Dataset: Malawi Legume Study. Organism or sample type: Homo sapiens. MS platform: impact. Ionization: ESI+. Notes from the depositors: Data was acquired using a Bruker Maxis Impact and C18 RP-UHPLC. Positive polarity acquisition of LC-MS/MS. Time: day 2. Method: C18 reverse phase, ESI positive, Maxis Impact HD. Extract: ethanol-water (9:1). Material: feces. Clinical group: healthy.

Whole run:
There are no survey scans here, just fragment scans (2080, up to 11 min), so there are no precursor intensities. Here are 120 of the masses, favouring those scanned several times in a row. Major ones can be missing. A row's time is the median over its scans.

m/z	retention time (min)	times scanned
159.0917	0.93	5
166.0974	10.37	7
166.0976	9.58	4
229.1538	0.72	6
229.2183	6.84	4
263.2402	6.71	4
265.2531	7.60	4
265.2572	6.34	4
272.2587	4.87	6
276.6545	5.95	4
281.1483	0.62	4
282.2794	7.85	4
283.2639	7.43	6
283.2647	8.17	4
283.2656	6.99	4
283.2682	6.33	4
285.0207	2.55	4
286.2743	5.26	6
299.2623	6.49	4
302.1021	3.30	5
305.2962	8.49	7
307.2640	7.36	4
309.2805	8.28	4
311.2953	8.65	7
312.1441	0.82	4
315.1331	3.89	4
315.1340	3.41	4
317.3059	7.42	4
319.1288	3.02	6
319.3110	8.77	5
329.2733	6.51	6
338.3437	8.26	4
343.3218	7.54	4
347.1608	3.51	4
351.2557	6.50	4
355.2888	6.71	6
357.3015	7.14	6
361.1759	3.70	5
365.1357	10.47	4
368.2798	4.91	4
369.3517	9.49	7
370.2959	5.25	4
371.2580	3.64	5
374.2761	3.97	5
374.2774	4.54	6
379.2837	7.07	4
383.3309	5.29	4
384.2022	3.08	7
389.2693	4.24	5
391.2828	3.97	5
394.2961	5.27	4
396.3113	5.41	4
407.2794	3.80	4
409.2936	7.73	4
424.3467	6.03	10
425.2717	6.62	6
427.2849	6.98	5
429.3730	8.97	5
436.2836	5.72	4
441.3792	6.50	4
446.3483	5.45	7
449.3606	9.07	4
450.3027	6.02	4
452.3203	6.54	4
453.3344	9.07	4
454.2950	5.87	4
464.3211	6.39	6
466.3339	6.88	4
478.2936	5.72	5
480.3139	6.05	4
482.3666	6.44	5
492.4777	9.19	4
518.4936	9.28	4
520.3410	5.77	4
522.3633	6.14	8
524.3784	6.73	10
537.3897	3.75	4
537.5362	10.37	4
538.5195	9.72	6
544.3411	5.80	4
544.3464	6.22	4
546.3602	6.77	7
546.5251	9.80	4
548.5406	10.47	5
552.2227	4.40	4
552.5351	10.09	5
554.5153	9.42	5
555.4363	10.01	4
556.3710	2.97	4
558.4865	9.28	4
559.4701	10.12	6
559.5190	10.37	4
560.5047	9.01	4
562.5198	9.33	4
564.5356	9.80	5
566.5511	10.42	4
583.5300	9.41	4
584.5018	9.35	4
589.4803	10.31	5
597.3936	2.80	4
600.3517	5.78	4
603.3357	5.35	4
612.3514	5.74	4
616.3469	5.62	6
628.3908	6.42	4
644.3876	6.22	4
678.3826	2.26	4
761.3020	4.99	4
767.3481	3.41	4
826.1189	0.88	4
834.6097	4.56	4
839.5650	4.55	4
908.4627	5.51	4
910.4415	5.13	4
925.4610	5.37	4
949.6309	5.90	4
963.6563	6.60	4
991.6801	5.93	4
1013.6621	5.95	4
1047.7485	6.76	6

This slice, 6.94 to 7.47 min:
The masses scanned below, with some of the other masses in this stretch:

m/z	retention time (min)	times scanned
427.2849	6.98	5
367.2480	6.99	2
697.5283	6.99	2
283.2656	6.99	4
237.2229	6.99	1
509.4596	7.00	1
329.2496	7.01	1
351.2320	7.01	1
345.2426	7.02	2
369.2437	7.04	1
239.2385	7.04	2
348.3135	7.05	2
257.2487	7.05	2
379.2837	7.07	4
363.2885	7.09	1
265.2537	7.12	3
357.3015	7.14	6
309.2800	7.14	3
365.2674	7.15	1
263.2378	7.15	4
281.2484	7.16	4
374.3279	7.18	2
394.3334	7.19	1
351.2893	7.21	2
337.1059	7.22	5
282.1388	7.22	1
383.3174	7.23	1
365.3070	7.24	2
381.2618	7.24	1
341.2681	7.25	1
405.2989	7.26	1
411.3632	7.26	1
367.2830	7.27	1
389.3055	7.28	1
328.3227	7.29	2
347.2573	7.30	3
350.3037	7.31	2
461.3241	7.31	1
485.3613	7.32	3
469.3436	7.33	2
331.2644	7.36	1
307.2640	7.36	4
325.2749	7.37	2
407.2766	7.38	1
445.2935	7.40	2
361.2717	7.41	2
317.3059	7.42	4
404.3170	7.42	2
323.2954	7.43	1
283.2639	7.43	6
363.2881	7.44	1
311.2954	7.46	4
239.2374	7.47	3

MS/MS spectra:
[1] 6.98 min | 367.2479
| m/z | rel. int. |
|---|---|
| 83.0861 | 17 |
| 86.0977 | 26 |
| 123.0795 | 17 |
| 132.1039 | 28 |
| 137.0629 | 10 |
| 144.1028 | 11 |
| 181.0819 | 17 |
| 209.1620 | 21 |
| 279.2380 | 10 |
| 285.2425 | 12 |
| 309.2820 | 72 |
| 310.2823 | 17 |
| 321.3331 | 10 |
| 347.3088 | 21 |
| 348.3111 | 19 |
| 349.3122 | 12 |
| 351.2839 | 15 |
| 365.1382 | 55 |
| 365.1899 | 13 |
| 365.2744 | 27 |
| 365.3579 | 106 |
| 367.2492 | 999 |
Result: Small ions: 86.0977 C5H12N+, 83.0861 C6H11+. Commonly read as 86.0977 (leucine or isoleucine immonium), though other structures fit. Formula: undetermined. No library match.

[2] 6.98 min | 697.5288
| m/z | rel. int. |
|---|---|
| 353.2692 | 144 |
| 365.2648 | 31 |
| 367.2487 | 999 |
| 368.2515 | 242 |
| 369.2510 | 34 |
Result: Probably PE-Cer 35:1;O2, C37H75N2O6P, as [M+Na]+. Another ion of the same compound would help confirm this.

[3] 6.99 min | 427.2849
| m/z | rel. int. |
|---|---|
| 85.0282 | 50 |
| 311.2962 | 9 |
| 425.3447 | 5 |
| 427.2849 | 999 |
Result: Best ion formula, uncertain: C25H40NaO4+. This scan alone may not settle the call.
Peaks:
  85.0282 C4H5O2+
  427.2849 C25H40NaO4+ precursor

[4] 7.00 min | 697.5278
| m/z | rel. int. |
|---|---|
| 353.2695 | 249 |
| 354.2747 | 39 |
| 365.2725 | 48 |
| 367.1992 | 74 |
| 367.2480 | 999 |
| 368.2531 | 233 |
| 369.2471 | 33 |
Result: Best ion formula, uncertain: C37H75N2NaO6P+. Another ion of the same compound would help confirm this.

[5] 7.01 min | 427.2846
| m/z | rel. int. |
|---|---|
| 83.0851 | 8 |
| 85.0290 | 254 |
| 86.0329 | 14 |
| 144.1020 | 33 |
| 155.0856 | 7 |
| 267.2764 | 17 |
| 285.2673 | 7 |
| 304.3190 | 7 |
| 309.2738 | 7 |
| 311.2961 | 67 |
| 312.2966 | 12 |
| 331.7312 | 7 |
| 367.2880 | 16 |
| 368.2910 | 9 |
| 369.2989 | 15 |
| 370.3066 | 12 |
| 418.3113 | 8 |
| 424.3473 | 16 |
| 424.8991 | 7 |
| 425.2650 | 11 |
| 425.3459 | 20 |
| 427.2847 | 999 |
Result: Best ion formula, uncertain: C25H40NaO4+. This scan alone may not settle the call.
Peaks:
  85.0290 C4H5O2+
  367.2880 C22H39O4+ (C3HNa lost)
  427.2847 C25H40NaO4+ precursor

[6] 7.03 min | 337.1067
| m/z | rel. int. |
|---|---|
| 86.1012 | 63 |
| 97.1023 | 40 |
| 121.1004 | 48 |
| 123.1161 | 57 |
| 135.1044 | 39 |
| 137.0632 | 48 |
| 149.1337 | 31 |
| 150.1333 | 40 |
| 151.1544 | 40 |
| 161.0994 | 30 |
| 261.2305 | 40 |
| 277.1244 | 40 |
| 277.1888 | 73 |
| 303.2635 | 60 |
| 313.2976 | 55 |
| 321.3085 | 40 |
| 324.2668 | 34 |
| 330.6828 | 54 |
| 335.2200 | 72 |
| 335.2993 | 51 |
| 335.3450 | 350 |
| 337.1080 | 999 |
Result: Best ion formula, uncertain: C18H18NaO5+. This scan alone may not settle the call.

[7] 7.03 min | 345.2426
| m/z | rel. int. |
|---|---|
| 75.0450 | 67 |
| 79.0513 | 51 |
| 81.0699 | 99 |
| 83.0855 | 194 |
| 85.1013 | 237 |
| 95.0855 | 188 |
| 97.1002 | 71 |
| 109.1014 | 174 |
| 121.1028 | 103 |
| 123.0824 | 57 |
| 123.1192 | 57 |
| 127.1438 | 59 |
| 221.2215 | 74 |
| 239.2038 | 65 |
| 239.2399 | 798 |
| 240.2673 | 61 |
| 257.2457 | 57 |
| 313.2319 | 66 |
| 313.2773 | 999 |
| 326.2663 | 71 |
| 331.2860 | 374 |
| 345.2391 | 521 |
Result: Best ion formula, uncertain: C20H34NaO3+. Another ion of the same compound would help confirm this. Much of the strong signal is not assigned to this ion.

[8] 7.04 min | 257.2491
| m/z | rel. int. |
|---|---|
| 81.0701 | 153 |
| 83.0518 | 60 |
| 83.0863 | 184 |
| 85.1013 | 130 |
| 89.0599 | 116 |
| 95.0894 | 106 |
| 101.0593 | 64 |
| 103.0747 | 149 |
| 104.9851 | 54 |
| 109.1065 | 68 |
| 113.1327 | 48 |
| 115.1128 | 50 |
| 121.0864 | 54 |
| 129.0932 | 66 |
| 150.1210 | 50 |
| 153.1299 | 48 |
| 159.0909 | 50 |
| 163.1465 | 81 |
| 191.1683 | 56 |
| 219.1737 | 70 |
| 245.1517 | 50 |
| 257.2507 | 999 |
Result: Tentative formulas, best first: C16H33O2+, score 0.67. If right, neutral C16H32O2, [M+H]+. Assuming C16H33O2+: assigned product ions: 115.1128 C7H15O+, 113.1327 C8H17+, 103.0747 C5H11O2+, 101.0593 C5H9O2+, 85.1013 C6H13+, 83.0863 C6H11+, 81.0701 C6H9+. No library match.

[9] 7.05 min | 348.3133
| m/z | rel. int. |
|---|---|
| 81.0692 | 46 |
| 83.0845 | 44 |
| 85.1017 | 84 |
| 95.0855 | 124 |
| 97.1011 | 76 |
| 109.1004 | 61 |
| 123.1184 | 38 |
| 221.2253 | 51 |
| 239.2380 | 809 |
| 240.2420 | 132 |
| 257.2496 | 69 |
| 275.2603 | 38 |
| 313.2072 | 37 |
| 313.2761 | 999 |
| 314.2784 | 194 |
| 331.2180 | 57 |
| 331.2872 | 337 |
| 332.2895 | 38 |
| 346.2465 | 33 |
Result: Lipid MG 16:0 (C19H38O4, [M+NH4]+), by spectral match. Belongs to monoacylglycerol.
Peaks:
  81.0692 C6H9+
  83.0845 C6H11+
  85.1017 C6H13+
  95.0855 C7H11+
  97.1011 C7H13+
  109.1004 C8H13+
  123.1184 C9H15+
  221.2253 C16H29+
  239.2380 C16H31O+
  257.2496 C16H33O2+ (C3H9NO2 lost)
  313.2761 C19H37O3+ (H2O + NH3 lost)
  331.2872 C19H39O4+ (NH3 lost)

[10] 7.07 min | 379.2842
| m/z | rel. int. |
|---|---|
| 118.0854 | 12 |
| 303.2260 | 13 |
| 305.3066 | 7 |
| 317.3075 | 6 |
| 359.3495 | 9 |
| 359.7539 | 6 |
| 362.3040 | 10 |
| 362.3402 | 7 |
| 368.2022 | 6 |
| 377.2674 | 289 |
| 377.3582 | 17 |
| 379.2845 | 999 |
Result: Best ion formula, uncertain: C23H39O4+. This scan alone may not settle the call.

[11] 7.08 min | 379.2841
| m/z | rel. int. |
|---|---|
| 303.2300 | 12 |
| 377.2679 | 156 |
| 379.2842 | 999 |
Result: Best ion formula, uncertain: C23H39O4+. This scan alone may not settle the call.

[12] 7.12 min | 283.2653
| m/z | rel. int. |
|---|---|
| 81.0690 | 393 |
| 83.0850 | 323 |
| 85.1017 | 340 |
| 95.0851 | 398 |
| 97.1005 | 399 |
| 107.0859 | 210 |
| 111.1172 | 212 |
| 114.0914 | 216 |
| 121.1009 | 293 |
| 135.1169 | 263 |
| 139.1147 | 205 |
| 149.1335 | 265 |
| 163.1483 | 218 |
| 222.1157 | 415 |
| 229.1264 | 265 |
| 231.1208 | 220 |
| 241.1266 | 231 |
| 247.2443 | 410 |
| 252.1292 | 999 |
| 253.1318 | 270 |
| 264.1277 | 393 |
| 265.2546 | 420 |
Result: Best ion formula, uncertain: C18H35O2+.
Peaks:
  81.0690 C6H9+
  83.0850 C6H11+
  85.1017 C6H13+
  95.0851 C7H11+
  97.1005 C7H13+
  107.0859 C8H11+
  111.1172 C8H15+
  121.1009 C9H13+
  135.1169 C10H15+
  149.1335 C11H17+
  247.2443 C18H31+ (2 H2O lost)
  265.2546 C18H33O+ (H2O lost)

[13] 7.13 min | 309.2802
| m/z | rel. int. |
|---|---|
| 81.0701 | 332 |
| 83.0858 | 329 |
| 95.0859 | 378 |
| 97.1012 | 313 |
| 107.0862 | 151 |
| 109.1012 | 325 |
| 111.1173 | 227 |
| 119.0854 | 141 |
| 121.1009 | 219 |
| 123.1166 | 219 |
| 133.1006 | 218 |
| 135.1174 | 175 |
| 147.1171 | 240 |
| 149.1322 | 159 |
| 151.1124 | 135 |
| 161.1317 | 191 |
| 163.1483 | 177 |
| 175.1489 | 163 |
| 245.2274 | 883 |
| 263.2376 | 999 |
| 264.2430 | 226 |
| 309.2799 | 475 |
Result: Tentatively the lipid FA 18:2 ethyl ester (C20H36O2, [M+H]+).
Peaks:
  81.0701 C6H9+
  83.0858 C6H11+
  95.0859 C7H11+
  97.1012 C7H13+
  107.0862 C8H11+
  109.1012 C8H13+
  111.1173 C8H15+
  119.0854 C9H11+
  121.1009 C9H13+
  123.1166 C9H15+
  133.1006 C10H13+
  135.1174 C10H15+
  147.1171 C11H15+
  149.1322 C11H17+
  151.1124 C10H15O+
  161.1317 C12H17+
  163.1483 C12H19+
  245.2274 C18H29+
  263.2376 C18H31O+ (C2H6O lost)
  309.2799 C20H37O2+ precursor

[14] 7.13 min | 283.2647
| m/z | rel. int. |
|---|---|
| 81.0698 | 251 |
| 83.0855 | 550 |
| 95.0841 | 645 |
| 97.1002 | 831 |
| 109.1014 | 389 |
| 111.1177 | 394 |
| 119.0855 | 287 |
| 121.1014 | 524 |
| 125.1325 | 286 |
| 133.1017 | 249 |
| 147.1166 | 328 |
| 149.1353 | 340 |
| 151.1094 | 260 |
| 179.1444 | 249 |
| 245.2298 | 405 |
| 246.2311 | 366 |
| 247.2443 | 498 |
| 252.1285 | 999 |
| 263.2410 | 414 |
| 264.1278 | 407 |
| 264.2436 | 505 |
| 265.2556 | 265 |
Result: The ion is C18H35O2+.
Peaks:
  81.0698 C6H9+
  83.0855 C6H11+
  95.0841 C7H11+
  97.1002 C7H13+
  109.1014 C8H13+
  111.1177 C8H15+
  119.0855 C9H11+
  121.1014 C9H13+
  125.1325 C9H17+
  133.1017 C10H13+
  147.1166 C11H15+
  247.2443 C18H31+ (2 H2O lost)

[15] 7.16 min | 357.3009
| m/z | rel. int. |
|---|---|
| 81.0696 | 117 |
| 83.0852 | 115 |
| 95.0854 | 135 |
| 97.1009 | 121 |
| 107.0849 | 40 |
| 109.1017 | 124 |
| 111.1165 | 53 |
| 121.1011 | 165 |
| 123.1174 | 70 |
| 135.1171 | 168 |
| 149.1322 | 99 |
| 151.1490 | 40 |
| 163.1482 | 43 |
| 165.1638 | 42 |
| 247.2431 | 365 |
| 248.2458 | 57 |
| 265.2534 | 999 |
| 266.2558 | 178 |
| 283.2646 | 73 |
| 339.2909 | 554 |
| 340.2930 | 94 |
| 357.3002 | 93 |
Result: Lipid MG 18:1 (C21H40O4, [M+H]+), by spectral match. The chain is known only by its carbons and double bonds. Class: monoacylglycerol.
Peaks:
  81.0696 C6H9+
  83.0852 C6H11+
  95.0854 C7H11+
  97.1009 C7H13+
  107.0849 C8H11+
  109.1017 C8H13+
  111.1165 C8H15+
  121.1011 C9H13+
  123.1174 C9H15+
  135.1171 C10H15+
  149.1322 C11H17+
  151.1490 C11H19+
  163.1482 C12H19+
  165.1638 C12H21+
  247.2431 C18H31+
  265.2534 C18H33O+ (C3H8O3 lost)
  283.2646 C18H35O2+ (C3H6O2 lost)
  339.2909 C21H39O3+ (H2O lost)
  357.3002 C21H41O4+ precursor

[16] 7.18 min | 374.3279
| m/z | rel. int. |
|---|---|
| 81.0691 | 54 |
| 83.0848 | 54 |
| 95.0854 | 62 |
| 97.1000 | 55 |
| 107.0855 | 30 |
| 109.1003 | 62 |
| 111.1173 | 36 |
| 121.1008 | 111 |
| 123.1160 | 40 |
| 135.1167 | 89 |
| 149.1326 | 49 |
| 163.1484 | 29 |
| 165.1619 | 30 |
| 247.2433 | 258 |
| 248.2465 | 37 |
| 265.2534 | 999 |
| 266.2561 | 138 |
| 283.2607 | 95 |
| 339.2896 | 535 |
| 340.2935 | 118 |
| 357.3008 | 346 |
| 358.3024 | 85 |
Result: Appears at about the same time as scan 15, and the two masses fit one molecule, C21H40O4, as [M+H]+ there and [M+NH4]+ here. Lipid MG 18:1 (C21H40O4, [M+NH4]+); chains and positions are not fixed.
Peaks:
  81.0691 C6H9+
  83.0848 C6H11+
  95.0854 C7H11+
  97.1000 C7H13+
  109.1003 C8H13+
  121.1008 C9H13+
  123.1160 C9H15+
  135.1167 C10H15+
  149.1326 C11H17+
  247.2433 C18H31+
  265.2534 C18H33O+
  283.2607 C18H35O2+ (C3H9NO2 lost)
  339.2896 C21H39O3+ (H2O + NH3 lost)
  357.3008 C21H41O4+ (NH3 lost)

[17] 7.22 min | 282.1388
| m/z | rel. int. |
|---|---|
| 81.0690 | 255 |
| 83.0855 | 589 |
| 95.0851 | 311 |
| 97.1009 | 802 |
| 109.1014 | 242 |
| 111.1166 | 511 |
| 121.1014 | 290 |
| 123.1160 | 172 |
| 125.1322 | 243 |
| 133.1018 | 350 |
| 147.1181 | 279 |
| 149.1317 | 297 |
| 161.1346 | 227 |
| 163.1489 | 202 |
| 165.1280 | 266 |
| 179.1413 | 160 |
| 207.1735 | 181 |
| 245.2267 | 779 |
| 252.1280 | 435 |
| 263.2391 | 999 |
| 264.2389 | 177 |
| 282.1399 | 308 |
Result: Neutral losses: CH2O to 252.1280. Small ions: 163.1489 C12H19+, 133.1018 C10H13+, 125.1322 C9H17+, 111.1166 C8H15+, 97.1009 C7H13+, 83.0855 C6H11+. Formula: undetermined. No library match.

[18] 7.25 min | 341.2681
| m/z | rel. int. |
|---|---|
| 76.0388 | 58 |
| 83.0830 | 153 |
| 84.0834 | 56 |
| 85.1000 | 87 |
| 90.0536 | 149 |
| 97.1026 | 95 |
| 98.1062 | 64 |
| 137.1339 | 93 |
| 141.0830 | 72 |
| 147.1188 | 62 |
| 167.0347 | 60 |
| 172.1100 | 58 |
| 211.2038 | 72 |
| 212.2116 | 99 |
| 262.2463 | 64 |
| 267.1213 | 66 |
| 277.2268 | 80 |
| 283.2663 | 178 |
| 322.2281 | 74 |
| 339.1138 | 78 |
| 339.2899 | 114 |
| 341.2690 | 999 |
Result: Small ions: 137.1339 C10H17+, 97.1026 C7H13+, 90.0536 C3H8NO2+, 85.1000 C6H13+, 76.0388 C2H6NO2+. Formula: undetermined. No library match.

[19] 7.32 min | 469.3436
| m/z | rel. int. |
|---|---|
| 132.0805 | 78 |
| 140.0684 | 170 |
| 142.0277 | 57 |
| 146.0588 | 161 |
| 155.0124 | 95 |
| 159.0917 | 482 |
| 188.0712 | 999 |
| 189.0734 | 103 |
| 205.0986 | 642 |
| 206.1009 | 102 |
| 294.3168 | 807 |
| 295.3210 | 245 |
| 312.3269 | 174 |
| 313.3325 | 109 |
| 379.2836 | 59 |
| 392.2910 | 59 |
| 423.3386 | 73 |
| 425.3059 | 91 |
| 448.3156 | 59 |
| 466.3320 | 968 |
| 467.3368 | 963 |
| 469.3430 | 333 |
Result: Ion C29H45N2O3+, likely [M+H]+ of C29H44N2O3; structure open. Likely class: Carboxylic acids and derivatives.
Peaks:
  132.0805 C9H10N+
  146.0588 C9H8NO+
  159.0917 C10H11N2+
  188.0712 C11H10NO2+
  205.0986 C11H13N2O2+
  294.3168 C20H40N+
  392.2910 C27H38NO+ (C2H7NO2 lost)
  423.3386 C28H43N2O+ (CH2O2 lost)
  425.3059 C28H41O3+ (CH4N2 lost)
  469.3430 C29H45N2O3+ precursor

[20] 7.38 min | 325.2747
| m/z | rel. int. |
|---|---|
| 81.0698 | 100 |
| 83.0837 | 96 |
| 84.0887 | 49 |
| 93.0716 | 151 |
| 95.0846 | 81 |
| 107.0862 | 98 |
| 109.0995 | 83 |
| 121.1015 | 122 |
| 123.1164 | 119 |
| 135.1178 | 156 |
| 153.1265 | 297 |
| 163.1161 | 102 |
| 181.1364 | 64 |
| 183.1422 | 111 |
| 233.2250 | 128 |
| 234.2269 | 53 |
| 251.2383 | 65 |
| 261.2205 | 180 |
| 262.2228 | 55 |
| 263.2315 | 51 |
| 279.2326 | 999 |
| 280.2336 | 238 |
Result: Tentatively the lipid FA 18:2;O ethyl ester (C20H36O3, [M+H]+).
Peaks:
  81.0698 C6H9+
  93.0716 C7H9+
  95.0846 C7H11+
  107.0862 C8H11+
  109.0995 C8H13+
  121.1015 C9H13+
  123.1164 C9H15+
  135.1178 C10H15+
  153.1265 C10H17O+
  233.2250 C17H29+ (C3H8O3 lost)
  251.2383 C17H31O+ (C3H6O2 lost)
  261.2205 C18H29O+
  279.2326 C18H31O2+ (C2H6O lost)

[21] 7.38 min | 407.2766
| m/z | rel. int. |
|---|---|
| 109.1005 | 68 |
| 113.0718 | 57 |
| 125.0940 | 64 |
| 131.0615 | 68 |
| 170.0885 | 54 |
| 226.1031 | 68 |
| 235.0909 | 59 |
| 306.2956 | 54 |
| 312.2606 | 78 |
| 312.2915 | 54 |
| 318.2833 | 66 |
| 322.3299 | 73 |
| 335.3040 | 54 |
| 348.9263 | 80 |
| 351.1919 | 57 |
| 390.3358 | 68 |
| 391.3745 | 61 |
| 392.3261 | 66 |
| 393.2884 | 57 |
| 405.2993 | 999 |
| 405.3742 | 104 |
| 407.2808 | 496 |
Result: Small ions: 113.0718 C5H9N2O+. Formula: undetermined. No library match.

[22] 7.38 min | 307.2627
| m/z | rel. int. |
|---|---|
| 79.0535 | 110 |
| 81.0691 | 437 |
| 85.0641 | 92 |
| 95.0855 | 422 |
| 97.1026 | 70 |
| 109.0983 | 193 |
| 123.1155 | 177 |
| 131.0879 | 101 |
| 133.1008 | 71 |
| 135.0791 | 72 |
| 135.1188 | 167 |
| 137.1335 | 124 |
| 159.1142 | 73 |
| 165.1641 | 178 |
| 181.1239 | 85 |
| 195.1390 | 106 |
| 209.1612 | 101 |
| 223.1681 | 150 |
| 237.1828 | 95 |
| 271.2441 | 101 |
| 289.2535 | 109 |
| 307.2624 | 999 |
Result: Ion C20H35O2+, likely [M+H]+ of C20H34O2; structure open.
Peaks:
  79.0535 C6H7+
  81.0691 C6H9+
  85.0641 C5H9O+
  95.0855 C7H11+
  97.1026 C7H13+
  123.1155 C9H15+
  133.1008 C10H13+
  135.0791 C9H11O+
  137.1335 C10H17+
  165.1641 C12H21+
  181.1239 C11H17O2+
  195.1390 C12H19O2+
  223.1681 C14H23O2+ (C6H12 lost)
  237.1828 C15H25O2+ (C5H10 lost)
  271.2441 C20H31+ (2 H2O lost)
  289.2535 C20H33O+ (H2O lost)
  307.2624 C20H35O2+ precursor

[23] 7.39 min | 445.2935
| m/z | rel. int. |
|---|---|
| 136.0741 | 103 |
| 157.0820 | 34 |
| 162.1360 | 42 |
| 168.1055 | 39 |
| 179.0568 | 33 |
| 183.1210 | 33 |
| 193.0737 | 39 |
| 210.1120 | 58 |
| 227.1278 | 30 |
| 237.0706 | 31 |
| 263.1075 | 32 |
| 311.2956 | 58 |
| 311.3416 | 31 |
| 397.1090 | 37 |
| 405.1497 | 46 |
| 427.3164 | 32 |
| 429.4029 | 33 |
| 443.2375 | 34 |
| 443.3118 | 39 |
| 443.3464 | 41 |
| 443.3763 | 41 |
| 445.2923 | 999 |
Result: Formula: undetermined. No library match.

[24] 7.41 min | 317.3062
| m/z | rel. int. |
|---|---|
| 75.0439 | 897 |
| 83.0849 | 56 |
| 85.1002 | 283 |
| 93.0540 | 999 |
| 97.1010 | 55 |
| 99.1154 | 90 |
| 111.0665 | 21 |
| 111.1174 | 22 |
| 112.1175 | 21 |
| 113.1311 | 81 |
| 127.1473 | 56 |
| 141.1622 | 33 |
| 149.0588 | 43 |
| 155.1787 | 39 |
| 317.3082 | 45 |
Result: Lipid MG O-16:0 (C19H40O3, [M+H]+); chains and positions are not fixed.
Peaks:
  75.0439 C3H7O2+
  83.0849 C6H11+
  85.1002 C6H13+
  93.0540 C3H9O3+
  97.1010 C7H13+
  99.1154 C7H15+
  113.1311 C8H17+
  127.1473 C9H19+
  317.3082 C19H41O3+ precursor

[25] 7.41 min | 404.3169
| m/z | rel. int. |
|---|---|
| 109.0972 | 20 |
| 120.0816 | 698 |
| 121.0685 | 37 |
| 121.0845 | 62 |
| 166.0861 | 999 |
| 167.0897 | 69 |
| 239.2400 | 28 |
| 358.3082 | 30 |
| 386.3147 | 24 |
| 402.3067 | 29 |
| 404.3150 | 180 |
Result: [M+H]+ of C25H41NO3; probably Phe-C16:0, CCCCCCCCCCCCCCCC(=O)NC(Cc1ccccc1)C(=O)O or a near isomer. Likely class: Carboxylic acids and derivatives.
Peaks:
  120.0816 C8H10N+
  166.0861 C9H12NO2+
  404.3150 C25H42NO3+ precursor

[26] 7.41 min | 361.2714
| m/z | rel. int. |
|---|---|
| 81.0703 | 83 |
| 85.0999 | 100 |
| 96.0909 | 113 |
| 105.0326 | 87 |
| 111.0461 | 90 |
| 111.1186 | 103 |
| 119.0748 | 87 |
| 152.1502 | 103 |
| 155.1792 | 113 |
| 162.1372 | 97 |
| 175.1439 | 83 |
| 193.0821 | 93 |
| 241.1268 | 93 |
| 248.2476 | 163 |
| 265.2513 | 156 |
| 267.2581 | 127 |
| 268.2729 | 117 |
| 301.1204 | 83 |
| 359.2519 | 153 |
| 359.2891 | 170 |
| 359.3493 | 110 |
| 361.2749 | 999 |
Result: Comes out with scan 24, and together they fit one molecule, C19H40O3, as [M+H]+ there and [M+2Na-H]+ here. Without that clue: Best ion formula, uncertain: C23H37O3+. This scan alone may not settle the call.

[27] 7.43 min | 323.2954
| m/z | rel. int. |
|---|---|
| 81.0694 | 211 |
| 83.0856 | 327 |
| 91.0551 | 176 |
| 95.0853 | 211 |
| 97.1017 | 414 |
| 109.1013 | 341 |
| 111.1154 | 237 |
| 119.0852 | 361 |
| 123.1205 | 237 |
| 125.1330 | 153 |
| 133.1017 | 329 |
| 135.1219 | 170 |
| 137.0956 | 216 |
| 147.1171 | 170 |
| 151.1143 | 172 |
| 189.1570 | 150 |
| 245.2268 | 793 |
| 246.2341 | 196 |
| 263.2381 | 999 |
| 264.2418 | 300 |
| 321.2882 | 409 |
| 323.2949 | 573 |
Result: Tentatively the lipid FA 18:2 ester of propanol (C21H38O2, [M+H]+).
Peaks:
  81.0694 C6H9+
  83.0856 C6H11+
  91.0551 C7H7+
  95.0853 C7H11+
  97.1017 C7H13+
  109.1013 C8H13+
  111.1154 C8H15+
  119.0852 C9H11+
  125.1330 C9H17+
  133.1017 C10H13+
  137.0956 C9H13O+
  147.1171 C11H15+
  245.2268 C18H29+
  263.2381 C18H31O+ (C3H8O lost)

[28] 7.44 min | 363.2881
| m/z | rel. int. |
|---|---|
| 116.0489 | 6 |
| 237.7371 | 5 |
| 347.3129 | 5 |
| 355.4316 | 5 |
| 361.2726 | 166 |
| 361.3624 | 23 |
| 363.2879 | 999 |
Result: The ion is C21H40NaO3+. Another ion of the same compound would help confirm this.

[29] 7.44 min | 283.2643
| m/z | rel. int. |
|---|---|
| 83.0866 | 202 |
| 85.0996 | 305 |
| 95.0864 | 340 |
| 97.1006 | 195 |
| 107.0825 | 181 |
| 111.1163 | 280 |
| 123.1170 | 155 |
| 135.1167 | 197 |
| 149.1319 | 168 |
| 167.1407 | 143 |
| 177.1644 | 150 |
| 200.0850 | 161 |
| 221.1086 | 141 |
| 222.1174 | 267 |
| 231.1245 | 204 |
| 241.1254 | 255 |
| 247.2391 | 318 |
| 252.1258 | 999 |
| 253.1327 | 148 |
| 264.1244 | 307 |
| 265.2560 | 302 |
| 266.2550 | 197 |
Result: The ion is C18H35O2+. Much of the strong signal is not assigned to this ion.

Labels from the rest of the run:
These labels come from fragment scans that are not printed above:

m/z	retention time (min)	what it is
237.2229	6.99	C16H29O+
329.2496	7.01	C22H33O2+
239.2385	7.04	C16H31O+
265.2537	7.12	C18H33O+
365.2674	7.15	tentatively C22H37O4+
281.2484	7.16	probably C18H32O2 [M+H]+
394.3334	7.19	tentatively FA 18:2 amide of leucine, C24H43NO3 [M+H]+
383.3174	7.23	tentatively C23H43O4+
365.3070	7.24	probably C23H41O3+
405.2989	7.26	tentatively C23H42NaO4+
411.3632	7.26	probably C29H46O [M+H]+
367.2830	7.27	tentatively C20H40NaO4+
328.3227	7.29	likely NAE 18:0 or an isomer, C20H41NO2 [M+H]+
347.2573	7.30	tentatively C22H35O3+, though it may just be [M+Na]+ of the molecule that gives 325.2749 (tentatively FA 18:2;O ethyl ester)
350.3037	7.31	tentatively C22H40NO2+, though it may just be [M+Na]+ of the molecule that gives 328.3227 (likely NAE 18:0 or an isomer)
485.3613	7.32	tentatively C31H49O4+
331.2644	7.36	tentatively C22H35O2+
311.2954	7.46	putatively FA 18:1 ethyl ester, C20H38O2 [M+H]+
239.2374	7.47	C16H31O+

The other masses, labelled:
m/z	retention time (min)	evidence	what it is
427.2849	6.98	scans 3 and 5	tentatively C25H40NaO4+
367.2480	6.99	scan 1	unknown
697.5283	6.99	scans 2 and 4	likely PE-Cer 35:1;O2, C37H75N2O6P [M+Na]+
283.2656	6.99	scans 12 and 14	tentatively C18H35O2+
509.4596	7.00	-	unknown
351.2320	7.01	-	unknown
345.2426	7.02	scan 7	tentatively C20H34NaO3+ (the spectrum may be mixed)
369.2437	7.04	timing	probably [M+K]+ of the molecule that gives 348.3135 (putatively MG 16:0)
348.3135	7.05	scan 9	putatively MG 16:0, C19H38O4 [M+NH4]+
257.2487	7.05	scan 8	unknown
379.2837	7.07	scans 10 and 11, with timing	tentatively C23H39O4+, though it may just be [M+Na]+ of the molecule that gives 357.3015 (putatively MG 18:1)
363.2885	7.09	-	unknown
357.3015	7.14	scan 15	putatively MG 18:1, C21H40O4 [M+H]+
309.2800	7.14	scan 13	tentatively FA 18:2 ethyl ester, C20H36O2 [M+H]+
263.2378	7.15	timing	probably [M+H-H2O]+ of the molecule that gives 281.2484 (C18H32O2)
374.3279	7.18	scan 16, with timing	probably [M+NH4]+ of the molecule that gives 357.3015 (putatively MG 18:1)
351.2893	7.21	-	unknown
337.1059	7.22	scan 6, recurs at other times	tentatively C18H18NaO5+ (perhaps background, or a peak's tail)
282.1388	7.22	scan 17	unknown
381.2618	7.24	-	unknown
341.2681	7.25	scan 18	unknown
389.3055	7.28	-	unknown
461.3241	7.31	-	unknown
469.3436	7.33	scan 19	probably C29H44N2O3 [M+H]+
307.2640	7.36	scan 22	probably C20H34O2 [M+H]+
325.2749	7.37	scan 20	tentatively FA 18:2;O ethyl ester, C20H36O3 [M+H]+
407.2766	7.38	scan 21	unknown
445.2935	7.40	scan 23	unknown
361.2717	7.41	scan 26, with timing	tentatively C23H37O3+, though it may just be [M+2Na-H]+ of the molecule that gives 317.3059 (MG O-16:0)
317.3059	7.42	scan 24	MG O-16:0, C19H40O3 [M+H]+
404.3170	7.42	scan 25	likely Phe-C16:0 or an isomer, C25H41NO3 [M+H]+
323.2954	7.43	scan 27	tentatively FA 18:2 ester of propanol, C21H38O2 [M+H]+
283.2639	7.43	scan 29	probably C18H35O2+ (the spectrum may be mixed)
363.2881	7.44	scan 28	probably C21H40NaO3+

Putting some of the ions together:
- At 7.05 min, 2 masses probably come from one molecule, putatively MG 16:0 (C19H38O4): 348.3135 [M+NH4]+ and 369.2437 [M+K]+.
- At 7.14 min, 2 masses probably come from one molecule, putatively MG 18:1 (C21H40O4): 357.3015 [M+H]+ and 374.3279 [M+NH4]+.
- At 7.16 min, 2 masses probably come from one molecule, C18H32O2: 281.2484 [M+H]+ and 263.2378 [M+H-H2O]+.